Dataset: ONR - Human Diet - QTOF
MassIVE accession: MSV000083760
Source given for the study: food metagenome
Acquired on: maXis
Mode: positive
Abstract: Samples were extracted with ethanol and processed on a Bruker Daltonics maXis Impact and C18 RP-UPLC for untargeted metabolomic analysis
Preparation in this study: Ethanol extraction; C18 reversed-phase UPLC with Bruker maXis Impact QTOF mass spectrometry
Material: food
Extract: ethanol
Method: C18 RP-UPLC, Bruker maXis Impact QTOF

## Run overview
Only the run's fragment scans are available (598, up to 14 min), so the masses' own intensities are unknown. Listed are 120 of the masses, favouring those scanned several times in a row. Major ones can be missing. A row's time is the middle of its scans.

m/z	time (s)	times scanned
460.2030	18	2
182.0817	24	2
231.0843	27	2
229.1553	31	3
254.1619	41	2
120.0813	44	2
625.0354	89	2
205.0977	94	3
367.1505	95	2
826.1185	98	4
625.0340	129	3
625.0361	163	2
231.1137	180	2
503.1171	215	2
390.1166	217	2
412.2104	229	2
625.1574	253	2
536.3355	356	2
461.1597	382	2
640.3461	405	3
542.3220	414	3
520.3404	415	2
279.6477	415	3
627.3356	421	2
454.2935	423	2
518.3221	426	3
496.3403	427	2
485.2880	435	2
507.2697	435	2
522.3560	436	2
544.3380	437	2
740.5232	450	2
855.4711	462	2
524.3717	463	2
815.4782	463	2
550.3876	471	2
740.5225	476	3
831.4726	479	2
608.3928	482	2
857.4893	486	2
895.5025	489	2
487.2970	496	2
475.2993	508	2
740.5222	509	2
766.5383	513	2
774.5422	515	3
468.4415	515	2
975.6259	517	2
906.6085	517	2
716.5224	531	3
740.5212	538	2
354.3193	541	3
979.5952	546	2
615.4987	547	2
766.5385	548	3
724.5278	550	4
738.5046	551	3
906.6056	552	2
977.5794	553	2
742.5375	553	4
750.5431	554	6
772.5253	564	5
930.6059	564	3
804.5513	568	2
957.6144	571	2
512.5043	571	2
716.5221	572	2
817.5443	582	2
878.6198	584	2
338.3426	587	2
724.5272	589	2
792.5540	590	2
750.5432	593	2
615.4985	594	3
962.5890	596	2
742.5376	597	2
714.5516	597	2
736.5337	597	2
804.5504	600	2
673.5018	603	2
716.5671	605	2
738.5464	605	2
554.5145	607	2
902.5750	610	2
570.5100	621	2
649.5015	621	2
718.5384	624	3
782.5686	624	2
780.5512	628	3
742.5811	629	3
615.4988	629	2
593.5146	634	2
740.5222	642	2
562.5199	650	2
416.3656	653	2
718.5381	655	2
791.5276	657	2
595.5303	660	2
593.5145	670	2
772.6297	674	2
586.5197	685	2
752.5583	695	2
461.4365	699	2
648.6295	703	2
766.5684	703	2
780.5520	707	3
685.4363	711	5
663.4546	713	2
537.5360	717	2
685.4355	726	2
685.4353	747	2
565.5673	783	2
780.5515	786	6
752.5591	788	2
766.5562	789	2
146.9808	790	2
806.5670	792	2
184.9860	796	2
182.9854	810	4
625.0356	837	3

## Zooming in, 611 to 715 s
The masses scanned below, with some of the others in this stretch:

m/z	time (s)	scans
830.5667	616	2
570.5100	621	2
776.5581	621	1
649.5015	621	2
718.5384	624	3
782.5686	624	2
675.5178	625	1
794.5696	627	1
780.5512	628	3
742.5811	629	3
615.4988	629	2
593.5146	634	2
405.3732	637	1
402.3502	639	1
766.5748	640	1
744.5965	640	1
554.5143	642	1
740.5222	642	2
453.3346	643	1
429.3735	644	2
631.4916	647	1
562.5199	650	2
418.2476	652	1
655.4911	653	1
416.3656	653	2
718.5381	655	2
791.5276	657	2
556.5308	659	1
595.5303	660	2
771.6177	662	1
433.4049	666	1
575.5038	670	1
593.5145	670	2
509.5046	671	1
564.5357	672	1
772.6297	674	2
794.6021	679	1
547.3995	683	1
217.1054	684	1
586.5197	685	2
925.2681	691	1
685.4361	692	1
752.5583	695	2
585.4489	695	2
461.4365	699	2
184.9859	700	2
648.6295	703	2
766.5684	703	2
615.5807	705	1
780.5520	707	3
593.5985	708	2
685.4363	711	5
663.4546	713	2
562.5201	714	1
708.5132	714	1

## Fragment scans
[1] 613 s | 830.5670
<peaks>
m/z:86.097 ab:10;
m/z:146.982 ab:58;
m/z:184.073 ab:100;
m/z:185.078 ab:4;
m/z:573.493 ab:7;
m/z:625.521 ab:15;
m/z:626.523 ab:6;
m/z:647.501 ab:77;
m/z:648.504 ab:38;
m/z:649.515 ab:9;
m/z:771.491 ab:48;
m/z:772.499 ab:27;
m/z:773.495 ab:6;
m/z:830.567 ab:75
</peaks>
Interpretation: The ion is C46H82NNaO8P+. Confidence 0.94. Class: Glycerophospholipids.
Peak formulas, by exact mass: 830.567 C46H82NNaO8P+ (precursor); 573.493 C37H65O4+; 146.982 C2H5NaO4P+; 86.097 C5H12N+

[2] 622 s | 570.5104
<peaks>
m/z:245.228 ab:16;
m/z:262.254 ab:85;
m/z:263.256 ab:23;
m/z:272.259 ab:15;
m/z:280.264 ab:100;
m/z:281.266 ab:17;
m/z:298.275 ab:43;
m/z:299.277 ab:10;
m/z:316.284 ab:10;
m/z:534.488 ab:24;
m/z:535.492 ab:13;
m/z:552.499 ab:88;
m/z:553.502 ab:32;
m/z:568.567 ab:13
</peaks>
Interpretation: Ion C34H68NO5+, likely [M+H]+ of C34H67NO5; structure open. Confidence 0.99.
Peak formulas, by exact mass: 552.499 C34H66NO4+ loss of H2O; 534.488 C34H64NO3+ loss of 2 H2O; 298.275 C18H36NO2+; 280.264 C18H34NO+; 272.259 C16H34NO2+; 262.254 C18H32N+; 245.228 C18H29+

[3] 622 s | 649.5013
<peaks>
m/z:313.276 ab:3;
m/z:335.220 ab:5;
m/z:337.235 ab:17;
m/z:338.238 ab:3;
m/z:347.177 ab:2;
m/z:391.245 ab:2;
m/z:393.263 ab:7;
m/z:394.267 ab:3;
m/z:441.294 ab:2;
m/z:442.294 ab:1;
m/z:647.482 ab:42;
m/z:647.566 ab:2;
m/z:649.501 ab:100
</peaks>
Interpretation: The ion is C37H70NaO7+. This scan alone may not settle the call.

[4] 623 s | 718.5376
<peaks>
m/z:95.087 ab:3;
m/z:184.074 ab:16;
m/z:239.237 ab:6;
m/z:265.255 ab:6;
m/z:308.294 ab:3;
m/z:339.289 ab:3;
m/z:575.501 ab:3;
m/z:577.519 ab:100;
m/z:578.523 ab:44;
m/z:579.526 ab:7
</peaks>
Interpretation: The ion is C39H77NO8P+. Confidence 1.00. Class: Glycerophospholipids.
Peak formulas, by exact mass: 577.519 C37H69O4+ loss of C2H8NO4P; 265.255 C18H33O+; 239.237 C16H31O+; 184.074 C5H15NO4P+

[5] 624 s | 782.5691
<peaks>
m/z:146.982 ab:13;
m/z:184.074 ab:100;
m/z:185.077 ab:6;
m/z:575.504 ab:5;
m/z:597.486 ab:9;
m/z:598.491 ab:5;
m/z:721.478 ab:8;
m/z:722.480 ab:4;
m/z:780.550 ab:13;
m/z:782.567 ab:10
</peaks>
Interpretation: Tentative composition C44H81NO8P+. Confidence 0.70. Class: Glycerophospholipids.
Peak formulas, by exact mass: 782.567 C44H81NO8P+ (precursor); 597.486 C32H70O7P+ loss of C12H11NO; 575.504 C37H67O4+; 184.074 C5H15NO4P+

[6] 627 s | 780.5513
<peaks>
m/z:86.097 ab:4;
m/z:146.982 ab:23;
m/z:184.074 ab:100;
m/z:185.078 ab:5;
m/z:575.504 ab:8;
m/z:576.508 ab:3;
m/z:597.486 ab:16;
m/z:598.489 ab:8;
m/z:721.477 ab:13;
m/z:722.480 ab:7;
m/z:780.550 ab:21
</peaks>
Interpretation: Tentative composition C42H80NNaO8P+. Confidence 0.62.
Peak formulas, by exact mass: 780.550 C42H80NNaO8P+ (precursor); 722.480 C38H70NNaO8P+ loss of C4H10; 721.477 C39H71NaO8P+ loss of C3H9N; 146.982 C2H5NaO4P+

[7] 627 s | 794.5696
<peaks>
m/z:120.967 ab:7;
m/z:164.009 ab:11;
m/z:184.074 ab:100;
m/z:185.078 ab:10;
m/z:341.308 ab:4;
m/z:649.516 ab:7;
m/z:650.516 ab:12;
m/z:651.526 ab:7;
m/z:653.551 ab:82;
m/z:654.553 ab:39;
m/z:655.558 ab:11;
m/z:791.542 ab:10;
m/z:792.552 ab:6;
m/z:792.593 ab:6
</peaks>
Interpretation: The ion is C45H81NO8P+. Confidence 1.00.
Peak formulas, by exact mass: 184.074 C5H15NO4P+

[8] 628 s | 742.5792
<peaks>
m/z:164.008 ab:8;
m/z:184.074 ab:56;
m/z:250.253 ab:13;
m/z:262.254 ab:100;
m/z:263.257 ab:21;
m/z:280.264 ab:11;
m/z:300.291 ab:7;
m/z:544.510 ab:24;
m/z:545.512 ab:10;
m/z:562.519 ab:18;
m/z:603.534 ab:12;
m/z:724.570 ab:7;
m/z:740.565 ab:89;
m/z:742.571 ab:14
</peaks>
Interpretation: ether phosphatidylcholine; PC O-34:3; C42H80NO7P; [M+H]+. Only the total of carbons and double bonds is known.
Peak formulas, by exact mass: 724.570 C42H79NO6P+ loss of H2O; 603.534 C39H71O4+ loss of C3H10NO3P; 562.519 C36H68NO3+ loss of C6H13O4P; 544.510 C36H66NO2+ loss of C6H15O5P; 300.291 C18H38NO2+; 280.264 C18H34NO+; 262.254 C18H32N+; 250.253 C17H32N+; 184.074 C5H15NO4P+

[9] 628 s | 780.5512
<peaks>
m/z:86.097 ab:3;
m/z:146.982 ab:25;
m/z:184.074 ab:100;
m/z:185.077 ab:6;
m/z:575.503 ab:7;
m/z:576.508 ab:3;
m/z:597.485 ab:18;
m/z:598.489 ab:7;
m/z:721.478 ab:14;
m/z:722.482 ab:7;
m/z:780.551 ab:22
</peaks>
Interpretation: Tentative composition C42H80NNaO8P+. Confidence 0.62.
Peak formulas, by exact mass: 780.551 C42H80NNaO8P+ (precursor); 721.478 C39H71NaO8P+ loss of C3H9N; 146.982 C2H5NaO4P+

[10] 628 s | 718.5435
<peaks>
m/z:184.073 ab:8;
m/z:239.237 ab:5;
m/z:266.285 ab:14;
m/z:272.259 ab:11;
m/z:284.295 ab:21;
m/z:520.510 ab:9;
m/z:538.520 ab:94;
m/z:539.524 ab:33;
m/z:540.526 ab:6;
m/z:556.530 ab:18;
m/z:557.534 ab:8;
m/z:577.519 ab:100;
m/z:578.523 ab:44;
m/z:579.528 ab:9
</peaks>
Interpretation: Tentative composition C39H77NO8P+. Confidence 0.87. Class: Glycerophospholipids. This scan alone may not settle the call.
Peak formulas, by exact mass: 577.519 C37H69O4+ loss of C2H8NO4P; 556.530 C34H70NO4+ loss of C5H7O4P; 538.520 C34H68NO3+ loss of C5H9O5P; 520.510 C34H66NO2+ loss of C5H11O6P; 284.295 C18H38NO+; 272.259 C16H34NO2+; 266.285 C18H36N+; 239.237 C16H31O+; 184.073 C5H15NO4P+

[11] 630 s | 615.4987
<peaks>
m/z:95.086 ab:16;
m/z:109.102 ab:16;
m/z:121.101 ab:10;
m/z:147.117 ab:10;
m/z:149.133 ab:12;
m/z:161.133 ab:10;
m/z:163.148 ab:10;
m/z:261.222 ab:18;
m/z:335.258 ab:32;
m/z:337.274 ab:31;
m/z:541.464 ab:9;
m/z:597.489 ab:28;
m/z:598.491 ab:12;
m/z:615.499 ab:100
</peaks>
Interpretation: Tentative composition C39H67O5+.
Peak formulas, by exact mass: 615.499 C39H67O5+ (precursor); 597.489 C39H65O4+ loss of H2O; 541.464 C36H61O3+ loss of C3H6O2; 337.274 C21H37O3+; 335.258 C21H35O3+; 261.222 C18H29O+; 163.148 C12H19+; 161.133 C12H17+; 149.133 C11H17+; 147.117 C11H15+; 121.101 C9H13+; 109.102 C8H13+; 95.086 C7H11+

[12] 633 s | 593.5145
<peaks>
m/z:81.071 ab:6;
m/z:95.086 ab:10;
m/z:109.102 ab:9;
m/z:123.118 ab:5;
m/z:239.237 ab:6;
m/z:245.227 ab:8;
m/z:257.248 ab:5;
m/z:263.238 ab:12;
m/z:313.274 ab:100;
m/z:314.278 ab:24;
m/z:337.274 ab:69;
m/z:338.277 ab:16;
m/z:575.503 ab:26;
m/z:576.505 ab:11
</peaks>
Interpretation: Ion C37H69O5+, likely [M+H]+ of C37H68O5; structure open. Confidence 1.00.
Peak formulas, by exact mass: 575.503 C37H67O4+ loss of H2O; 337.274 C21H37O3+; 313.274 C19H37O3+; 263.238 C18H31O+; 257.248 C16H33O2+; 245.227 C18H29+; 239.237 C16H31O+; 123.118 C9H15+; 109.102 C8H13+; 95.086 C7H11+; 81.071 C6H9+

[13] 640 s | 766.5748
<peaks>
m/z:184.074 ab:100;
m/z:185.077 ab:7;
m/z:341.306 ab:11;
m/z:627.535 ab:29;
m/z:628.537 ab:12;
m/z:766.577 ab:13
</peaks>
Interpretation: ether phosphatidylcholine; PC O-36:5; C44H80NO7P; [M+H]+.
Peak formulas, by exact mass: 766.577 C44H81NO7P+ (precursor); 627.535 C41H71O4+ loss of C3H10NO3P; 341.306 C21H41O3+; 184.074 C5H15NO4P+

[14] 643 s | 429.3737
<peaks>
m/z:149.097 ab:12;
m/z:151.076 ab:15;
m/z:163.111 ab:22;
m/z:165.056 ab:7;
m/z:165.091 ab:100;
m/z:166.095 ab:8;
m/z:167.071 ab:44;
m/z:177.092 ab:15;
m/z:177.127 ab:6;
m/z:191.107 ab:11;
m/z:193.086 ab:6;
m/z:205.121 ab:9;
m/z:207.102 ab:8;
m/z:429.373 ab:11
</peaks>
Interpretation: Tentative composition C29H49O2+. Confidence 0.58.
Peak formulas, by exact mass: 429.373 C29H49O2+ (precursor); 191.107 C12H15O2+; 177.092 C11H13O2+; 165.091 C10H13O2+; 163.111 C11H15O+; 151.076 C9H11O2+; 149.097 C10H13O+

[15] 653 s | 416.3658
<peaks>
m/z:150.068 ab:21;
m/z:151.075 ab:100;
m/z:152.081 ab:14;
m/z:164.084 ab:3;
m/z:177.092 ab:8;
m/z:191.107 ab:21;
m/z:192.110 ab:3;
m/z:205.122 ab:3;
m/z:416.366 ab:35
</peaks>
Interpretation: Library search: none. Candidate ion formulas, none certain: C24H51NO2P+ 0.16.

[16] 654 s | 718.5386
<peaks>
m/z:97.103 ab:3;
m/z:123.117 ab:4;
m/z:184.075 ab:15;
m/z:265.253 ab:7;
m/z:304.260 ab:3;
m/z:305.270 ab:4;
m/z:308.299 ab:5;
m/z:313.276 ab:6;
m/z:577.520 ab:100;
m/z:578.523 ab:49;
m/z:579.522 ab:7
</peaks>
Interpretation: The ion is C39H77NO8P+. Confidence 1.00. Class: Glycerophospholipids.
Peak formulas, by exact mass: 577.520 C37H69O4+ loss of C2H8NO4P; 313.276 C19H37O3+; 265.253 C18H33O+

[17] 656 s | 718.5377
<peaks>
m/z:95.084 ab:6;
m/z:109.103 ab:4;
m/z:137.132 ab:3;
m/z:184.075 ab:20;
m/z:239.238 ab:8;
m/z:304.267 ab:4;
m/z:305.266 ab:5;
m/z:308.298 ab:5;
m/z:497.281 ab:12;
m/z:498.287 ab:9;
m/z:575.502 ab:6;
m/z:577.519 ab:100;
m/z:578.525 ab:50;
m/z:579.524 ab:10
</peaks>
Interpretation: The ion is C39H77NO8P+. Confidence 0.92. Class: Glycerophospholipids. This scan alone may not settle the call.
Peak formulas, by exact mass: 577.519 C37H69O4+ loss of C2H8NO4P; 239.238 C16H31O+; 184.075 C5H15NO4P+

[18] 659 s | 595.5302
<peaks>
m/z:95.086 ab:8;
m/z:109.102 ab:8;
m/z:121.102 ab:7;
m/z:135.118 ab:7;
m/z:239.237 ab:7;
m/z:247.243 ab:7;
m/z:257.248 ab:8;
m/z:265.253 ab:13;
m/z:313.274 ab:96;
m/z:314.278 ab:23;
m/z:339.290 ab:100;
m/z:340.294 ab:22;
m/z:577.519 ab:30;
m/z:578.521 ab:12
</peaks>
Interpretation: Tentative composition C37H71O5+.
Peak formulas, by exact mass: 577.519 C37H69O4+ loss of H2O; 339.290 C21H39O3+; 313.274 C19H37O3+; 265.253 C18H33O+; 257.248 C16H33O2+; 247.243 C18H31+; 239.237 C16H31O+; 121.102 C9H13+; 109.102 C8H13+; 95.086 C7H11+

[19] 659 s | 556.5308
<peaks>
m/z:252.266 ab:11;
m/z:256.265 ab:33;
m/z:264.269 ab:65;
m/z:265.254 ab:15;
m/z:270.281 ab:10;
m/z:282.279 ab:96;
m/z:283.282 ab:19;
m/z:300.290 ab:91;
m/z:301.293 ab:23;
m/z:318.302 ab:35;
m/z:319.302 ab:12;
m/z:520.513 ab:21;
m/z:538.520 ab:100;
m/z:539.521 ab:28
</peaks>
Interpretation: The ion is C34H70NO4+. Confidence 1.00.
Peak formulas, by exact mass: 538.520 C34H68NO3+ loss of H2O; 520.513 C34H66NO2+ loss of 2 H2O; 318.302 C18H40NO3+; 300.290 C18H38NO2+; 282.279 C18H36NO+; 270.281 C17H36NO+; 265.254 C18H33O+; 264.269 C18H34N+; 256.265 C16H34NO+

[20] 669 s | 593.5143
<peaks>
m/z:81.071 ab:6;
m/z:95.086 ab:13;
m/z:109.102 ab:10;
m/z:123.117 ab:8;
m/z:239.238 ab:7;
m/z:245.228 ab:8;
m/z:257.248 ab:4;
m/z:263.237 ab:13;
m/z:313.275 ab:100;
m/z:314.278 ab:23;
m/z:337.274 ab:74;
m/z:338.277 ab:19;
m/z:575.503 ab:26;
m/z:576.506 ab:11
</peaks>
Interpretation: Ion C37H69O5+, likely [M+H]+ of C37H68O5; structure open. Confidence 1.00.
Peak formulas, by exact mass: 575.503 C37H67O4+ loss of H2O; 337.274 C21H37O3+; 313.275 C19H37O3+; 263.237 C18H31O+; 257.248 C16H33O2+; 245.228 C18H29+; 239.238 C16H31O+; 123.117 C9H15+; 109.102 C8H13+; 95.086 C7H11+; 81.071 C6H9+

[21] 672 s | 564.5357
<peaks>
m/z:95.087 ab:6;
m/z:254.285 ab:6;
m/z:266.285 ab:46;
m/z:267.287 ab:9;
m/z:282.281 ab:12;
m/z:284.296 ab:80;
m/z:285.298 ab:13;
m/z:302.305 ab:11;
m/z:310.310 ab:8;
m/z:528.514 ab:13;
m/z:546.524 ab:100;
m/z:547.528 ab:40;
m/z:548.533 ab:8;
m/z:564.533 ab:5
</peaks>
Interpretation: Ion C36H70NO3+, likely [M+H]+ of C36H69NO3; structure open. Confidence 0.99.
Peak formulas, by exact mass: 564.533 C36H70NO3+ (precursor); 546.524 C36H68NO2+ loss of H2O; 528.514 C36H66NO+ loss of 2 H2O; 284.296 C18H38NO+; 282.281 C18H36NO+; 266.285 C18H36N+; 254.285 C17H36N+; 95.087 C7H11+

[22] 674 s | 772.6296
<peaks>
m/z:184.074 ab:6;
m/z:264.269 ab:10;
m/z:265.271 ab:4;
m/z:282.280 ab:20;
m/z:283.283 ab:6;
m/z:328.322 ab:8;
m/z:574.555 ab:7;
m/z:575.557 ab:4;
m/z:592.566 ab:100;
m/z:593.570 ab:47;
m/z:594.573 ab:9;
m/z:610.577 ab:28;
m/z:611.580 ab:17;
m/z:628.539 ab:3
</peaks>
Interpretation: Ion C44H86NO9+, likely [M+H]+ of C44H85NO9; structure open. Confidence 0.99.
Peak formulas, by exact mass: 611.580 C42H75O2+; 610.577 C38H76NO4+ loss of C6H10O5; 592.566 C38H74NO3+ loss of C6H12O6; 574.555 C38H72NO2+ loss of C6H14O7; 328.322 C20H42NO2+; 282.280 C18H36NO+; 264.269 C18H34N+

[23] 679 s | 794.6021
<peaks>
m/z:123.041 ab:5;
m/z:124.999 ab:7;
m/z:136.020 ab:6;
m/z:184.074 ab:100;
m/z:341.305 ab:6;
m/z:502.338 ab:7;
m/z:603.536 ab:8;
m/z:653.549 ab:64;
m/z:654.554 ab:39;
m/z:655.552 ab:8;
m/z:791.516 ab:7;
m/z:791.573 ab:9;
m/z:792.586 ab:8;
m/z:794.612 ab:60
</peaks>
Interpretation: ether phosphatidylcholine; PC O-38:5; C46H84NO7P; [M+H]+.
Peak formulas, by exact mass: 794.612 C46H85NO7P+ (precursor); 603.536 C39H71O4+ loss of C7H14NO3P; 341.305 C21H41O3+; 184.074 C5H15NO4P+

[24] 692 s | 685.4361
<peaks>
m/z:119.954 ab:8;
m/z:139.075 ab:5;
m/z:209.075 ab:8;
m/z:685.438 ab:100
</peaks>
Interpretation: The ion is C42H63NaO4P+. Another ion of the same compound would help confirm this.

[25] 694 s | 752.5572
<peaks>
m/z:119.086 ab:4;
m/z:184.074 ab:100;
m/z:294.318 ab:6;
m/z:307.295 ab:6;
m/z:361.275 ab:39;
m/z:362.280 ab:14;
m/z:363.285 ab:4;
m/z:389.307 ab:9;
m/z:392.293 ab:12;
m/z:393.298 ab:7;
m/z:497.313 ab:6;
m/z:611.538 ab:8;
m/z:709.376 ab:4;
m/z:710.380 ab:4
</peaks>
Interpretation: The ion is C43H79NO7P+. Confidence 0.99.
Peak formulas, by exact mass: 392.293 C20H43NO4P+; 389.307 C25H41O3+; 361.275 C23H37O3+; 294.318 C20H40N+; 184.074 C5H15NO4P+; 119.086 C9H11+

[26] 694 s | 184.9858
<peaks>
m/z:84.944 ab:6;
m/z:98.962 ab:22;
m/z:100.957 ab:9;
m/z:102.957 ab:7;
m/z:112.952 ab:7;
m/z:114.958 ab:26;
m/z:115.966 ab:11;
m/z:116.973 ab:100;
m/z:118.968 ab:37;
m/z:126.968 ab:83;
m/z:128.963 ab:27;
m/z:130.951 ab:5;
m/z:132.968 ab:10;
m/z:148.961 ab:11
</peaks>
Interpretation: Likely inorganic or metal-containing ion. Confidence 0.80.

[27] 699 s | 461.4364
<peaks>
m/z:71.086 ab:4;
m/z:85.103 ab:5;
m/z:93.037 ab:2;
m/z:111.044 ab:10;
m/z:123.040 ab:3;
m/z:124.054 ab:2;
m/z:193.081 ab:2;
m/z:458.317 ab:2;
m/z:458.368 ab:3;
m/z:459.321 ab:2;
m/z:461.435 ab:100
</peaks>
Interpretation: Tentative composition C31H57O2+. This scan alone may not settle the call.

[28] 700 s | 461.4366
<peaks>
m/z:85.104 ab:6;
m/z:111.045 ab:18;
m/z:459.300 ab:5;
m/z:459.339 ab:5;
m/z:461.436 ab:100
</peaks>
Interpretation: Tentative composition C31H57O2+. Confidence 0.64.
Peak formulas, by exact mass: 461.436 C31H57O2+ (precursor); 111.045 C6H7O2+
Chance of each structure for C31H56O2 [M+H]+: 0.36 3-pentacosoxyphenol, CCCCCCCCCCCCCCCCCCCCCCCCCOc1cccc(O)c1; 0.64 something else

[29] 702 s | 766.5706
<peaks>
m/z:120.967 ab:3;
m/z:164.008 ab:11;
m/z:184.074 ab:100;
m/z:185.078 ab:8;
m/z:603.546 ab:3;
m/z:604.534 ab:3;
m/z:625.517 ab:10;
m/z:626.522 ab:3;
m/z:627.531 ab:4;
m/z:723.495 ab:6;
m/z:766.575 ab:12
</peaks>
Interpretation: Tentative composition C44H81NO7P+. This scan alone may not settle the call. Confidence 0.53.
Peak formulas, by exact mass: 766.575 C44H81NO7P+ (precursor); 625.517 C34H74O7P+ loss of C10H7N; 184.074 C5H15NO4P+

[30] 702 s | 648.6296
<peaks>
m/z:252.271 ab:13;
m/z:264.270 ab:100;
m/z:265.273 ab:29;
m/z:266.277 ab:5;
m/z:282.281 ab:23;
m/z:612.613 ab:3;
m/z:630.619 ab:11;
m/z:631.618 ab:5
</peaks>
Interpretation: ceramide; Cer 18:1;O2/24:1; C42H81NO3; [M+H]+. Double-bond positions are not determined.
Peak formulas, by exact mass: 630.619 C42H80NO2+ loss of H2O; 282.281 C18H36NO+; 264.270 C18H34N+; 252.271 C17H34N+

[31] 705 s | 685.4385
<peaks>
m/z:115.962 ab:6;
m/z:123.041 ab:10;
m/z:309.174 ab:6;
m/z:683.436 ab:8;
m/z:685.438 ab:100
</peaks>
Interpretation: Tentative composition C42H63NaO4P+. Another ion of the same compound would help confirm this.

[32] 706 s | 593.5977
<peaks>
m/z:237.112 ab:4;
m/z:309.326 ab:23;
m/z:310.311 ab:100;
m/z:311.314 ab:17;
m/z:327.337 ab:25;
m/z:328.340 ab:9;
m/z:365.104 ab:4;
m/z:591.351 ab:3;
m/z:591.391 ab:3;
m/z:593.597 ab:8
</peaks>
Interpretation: Likely CCCCCCCCCCCCCCCCCC(=O)NCCNC(=O)CCCCCCCCCCCCCCCCC or a close isomer (C38H76N2O2, [M+H]+). Confidence 0.75.
Peak formulas, by exact mass: 593.597 C38H77N2O2+ (precursor); 327.337 C20H43N2O+; 310.311 C20H40NO+; 309.326 C20H41N2+

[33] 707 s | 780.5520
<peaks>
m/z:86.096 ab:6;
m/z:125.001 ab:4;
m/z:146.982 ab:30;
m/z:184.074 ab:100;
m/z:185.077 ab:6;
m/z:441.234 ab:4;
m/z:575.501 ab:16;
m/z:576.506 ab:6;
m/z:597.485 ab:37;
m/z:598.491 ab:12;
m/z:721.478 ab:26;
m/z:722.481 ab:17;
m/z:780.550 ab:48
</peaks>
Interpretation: Tentative composition C42H80NNaO8P+. Confidence 0.62.
Peak formulas, by exact mass: 780.550 C42H80NNaO8P+ (precursor); 721.478 C39H71NaO8P+ loss of C3H9N; 575.501 C35H68NaO4+; 146.982 C2H5NaO4P+; 86.096 C5H12N+

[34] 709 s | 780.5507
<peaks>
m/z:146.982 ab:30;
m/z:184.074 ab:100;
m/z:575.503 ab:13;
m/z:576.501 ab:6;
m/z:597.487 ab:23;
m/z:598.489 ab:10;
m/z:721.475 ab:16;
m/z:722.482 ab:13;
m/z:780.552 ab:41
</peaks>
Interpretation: Tentative composition C42H80NNaO8P+. Confidence 0.62.
Peak formulas, by exact mass: 780.552 C42H80NNaO8P+ (precursor); 146.982 C2H5NaO4P+

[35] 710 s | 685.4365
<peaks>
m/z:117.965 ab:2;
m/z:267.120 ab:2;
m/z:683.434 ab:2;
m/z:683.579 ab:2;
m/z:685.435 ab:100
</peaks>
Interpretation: The ion is C42H63NaO4P+. Another ion of the same compound would help confirm this.

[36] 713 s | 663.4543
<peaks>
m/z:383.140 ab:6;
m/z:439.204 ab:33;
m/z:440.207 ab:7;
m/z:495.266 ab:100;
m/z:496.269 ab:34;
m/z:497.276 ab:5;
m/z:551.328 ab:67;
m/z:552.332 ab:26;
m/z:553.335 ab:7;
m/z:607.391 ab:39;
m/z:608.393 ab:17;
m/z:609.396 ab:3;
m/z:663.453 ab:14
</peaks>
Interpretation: Level 2: Tris(2,4-di-tert-butylphenyl)phosphate | C42H63O4P | [M+H]+ | CC(C)(C)c1ccc(OP(=O)(Oc2ccc(C(C)(C)C)cc2C(C)(C)C)Oc2ccc(C(C)(C)C)cc2C(C)(C)C)c(C(C)(C)C)c1 Regioisomers cannot be ruled out by MS2.
Peak formulas, by exact mass: 663.453 C42H64O4P+ (precursor); 607.391 C38H56O4P+ loss of C4H8; 551.328 C34H48O4P+ loss of C8H16; 495.266 C30H40O4P+ loss of C12H24; 439.204 C26H32O4P+; 383.140 C22H24O4P+

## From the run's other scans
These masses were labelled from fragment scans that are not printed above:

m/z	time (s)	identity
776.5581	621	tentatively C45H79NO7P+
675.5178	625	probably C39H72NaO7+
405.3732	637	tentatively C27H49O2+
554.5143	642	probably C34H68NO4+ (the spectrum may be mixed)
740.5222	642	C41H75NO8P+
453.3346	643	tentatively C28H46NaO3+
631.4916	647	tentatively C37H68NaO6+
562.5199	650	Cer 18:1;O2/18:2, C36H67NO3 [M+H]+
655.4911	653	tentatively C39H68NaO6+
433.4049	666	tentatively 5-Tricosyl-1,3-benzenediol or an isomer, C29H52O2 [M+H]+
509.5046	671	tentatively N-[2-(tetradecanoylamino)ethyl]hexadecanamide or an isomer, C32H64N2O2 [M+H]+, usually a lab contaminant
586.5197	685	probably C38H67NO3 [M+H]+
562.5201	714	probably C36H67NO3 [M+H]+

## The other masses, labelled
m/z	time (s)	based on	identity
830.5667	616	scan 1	C46H82NNaO8P+
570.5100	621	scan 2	probably C34H67NO5 [M+H]+
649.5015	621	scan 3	probably C37H70NaO7+
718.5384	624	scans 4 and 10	C39H77NO8P+
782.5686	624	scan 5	tentatively C44H81NO8P+
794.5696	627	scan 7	C45H81NO8P+
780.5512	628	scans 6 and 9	tentatively C42H80NNaO8P+
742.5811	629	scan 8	PC O-34:3, C42H80NO7P [M+H]+
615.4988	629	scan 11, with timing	tentatively C39H67O5+, though it may just be [M+Na]+ of the molecule that gives 593.5146 (C37H68O5)
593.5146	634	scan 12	probably C37H68O5 [M+H]+
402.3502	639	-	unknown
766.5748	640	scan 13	PC O-36:5, C44H80NO7P [M+H]+
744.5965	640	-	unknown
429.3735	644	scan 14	tentatively C29H49O2+
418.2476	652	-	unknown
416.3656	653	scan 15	unknown
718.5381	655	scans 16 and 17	C39H77NO8P+
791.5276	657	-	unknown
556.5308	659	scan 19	C34H70NO4+
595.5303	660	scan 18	tentatively C37H71O5+
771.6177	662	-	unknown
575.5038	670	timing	probably [M+H-H2O]+ of the molecule that gives 593.5145 (C37H68O5)
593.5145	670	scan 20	probably C37H68O5 [M+H]+
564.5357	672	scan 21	probably C36H69NO3 [M+H]+
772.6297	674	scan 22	probably C44H85NO9 [M+H]+
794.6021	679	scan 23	PC O-38:5, C46H84NO7P [M+H]+
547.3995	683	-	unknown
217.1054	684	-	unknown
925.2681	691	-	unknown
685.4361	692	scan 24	probably C42H63NaO4P+
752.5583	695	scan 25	C43H79NO7P+
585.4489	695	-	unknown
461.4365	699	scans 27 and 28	tentatively C31H57O2+
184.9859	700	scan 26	probably an inorganic or metal-containing ion
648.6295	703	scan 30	Cer 18:1;O2/24:1, C42H81NO3 [M+H]+
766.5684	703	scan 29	tentatively C44H81NO7P+
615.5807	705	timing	probably [M+Na]+ of the molecule that gives 593.5985 (C38H76N2O2), usually a lab contaminant
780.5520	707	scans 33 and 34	tentatively C42H80NNaO8P+
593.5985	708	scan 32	likely CCCCCCCCCCCCCCCCCC(=O)NCCNC(=O)CCCCCCCCCCCCCCCCC or an isomer, C38H76N2O2 [M+H]+, usually a lab contaminant
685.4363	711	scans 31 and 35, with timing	probably [M+Na]+ of the molecule that gives 663.4546 (putatively Tris(2,4-di-tert-butylphenyl)phosphate), usually a lab contaminant
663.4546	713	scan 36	putatively Tris(2,4-di-tert-butylphenyl)phosphate, C42H63O4P [M+H]+, usually a lab contaminant
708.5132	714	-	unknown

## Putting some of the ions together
- At 670 s, 2 masses probably come from one molecule, C37H68O5: 593.5145 [M+H]+ and 575.5038 [M+H-H2O]+.
- At 708 s, 2 masses probably come from one molecule, likely CCCCCCCCCCCCCCCCCC(=O)NCCNC(=O)CCCCCCCCCCCCCCCCC or an isomer (C38H76N2O2), usually a lab contaminant: 593.5985 [M+H]+ and 615.5807 [M+Na]+.
- At 713 s, 2 masses probably come from one molecule, putatively Tris(2,4-di-tert-butylphenyl)phosphate (C42H63O4P), usually a lab contaminant: 663.4546 [M+H]+ and 685.4363 [M+Na]+.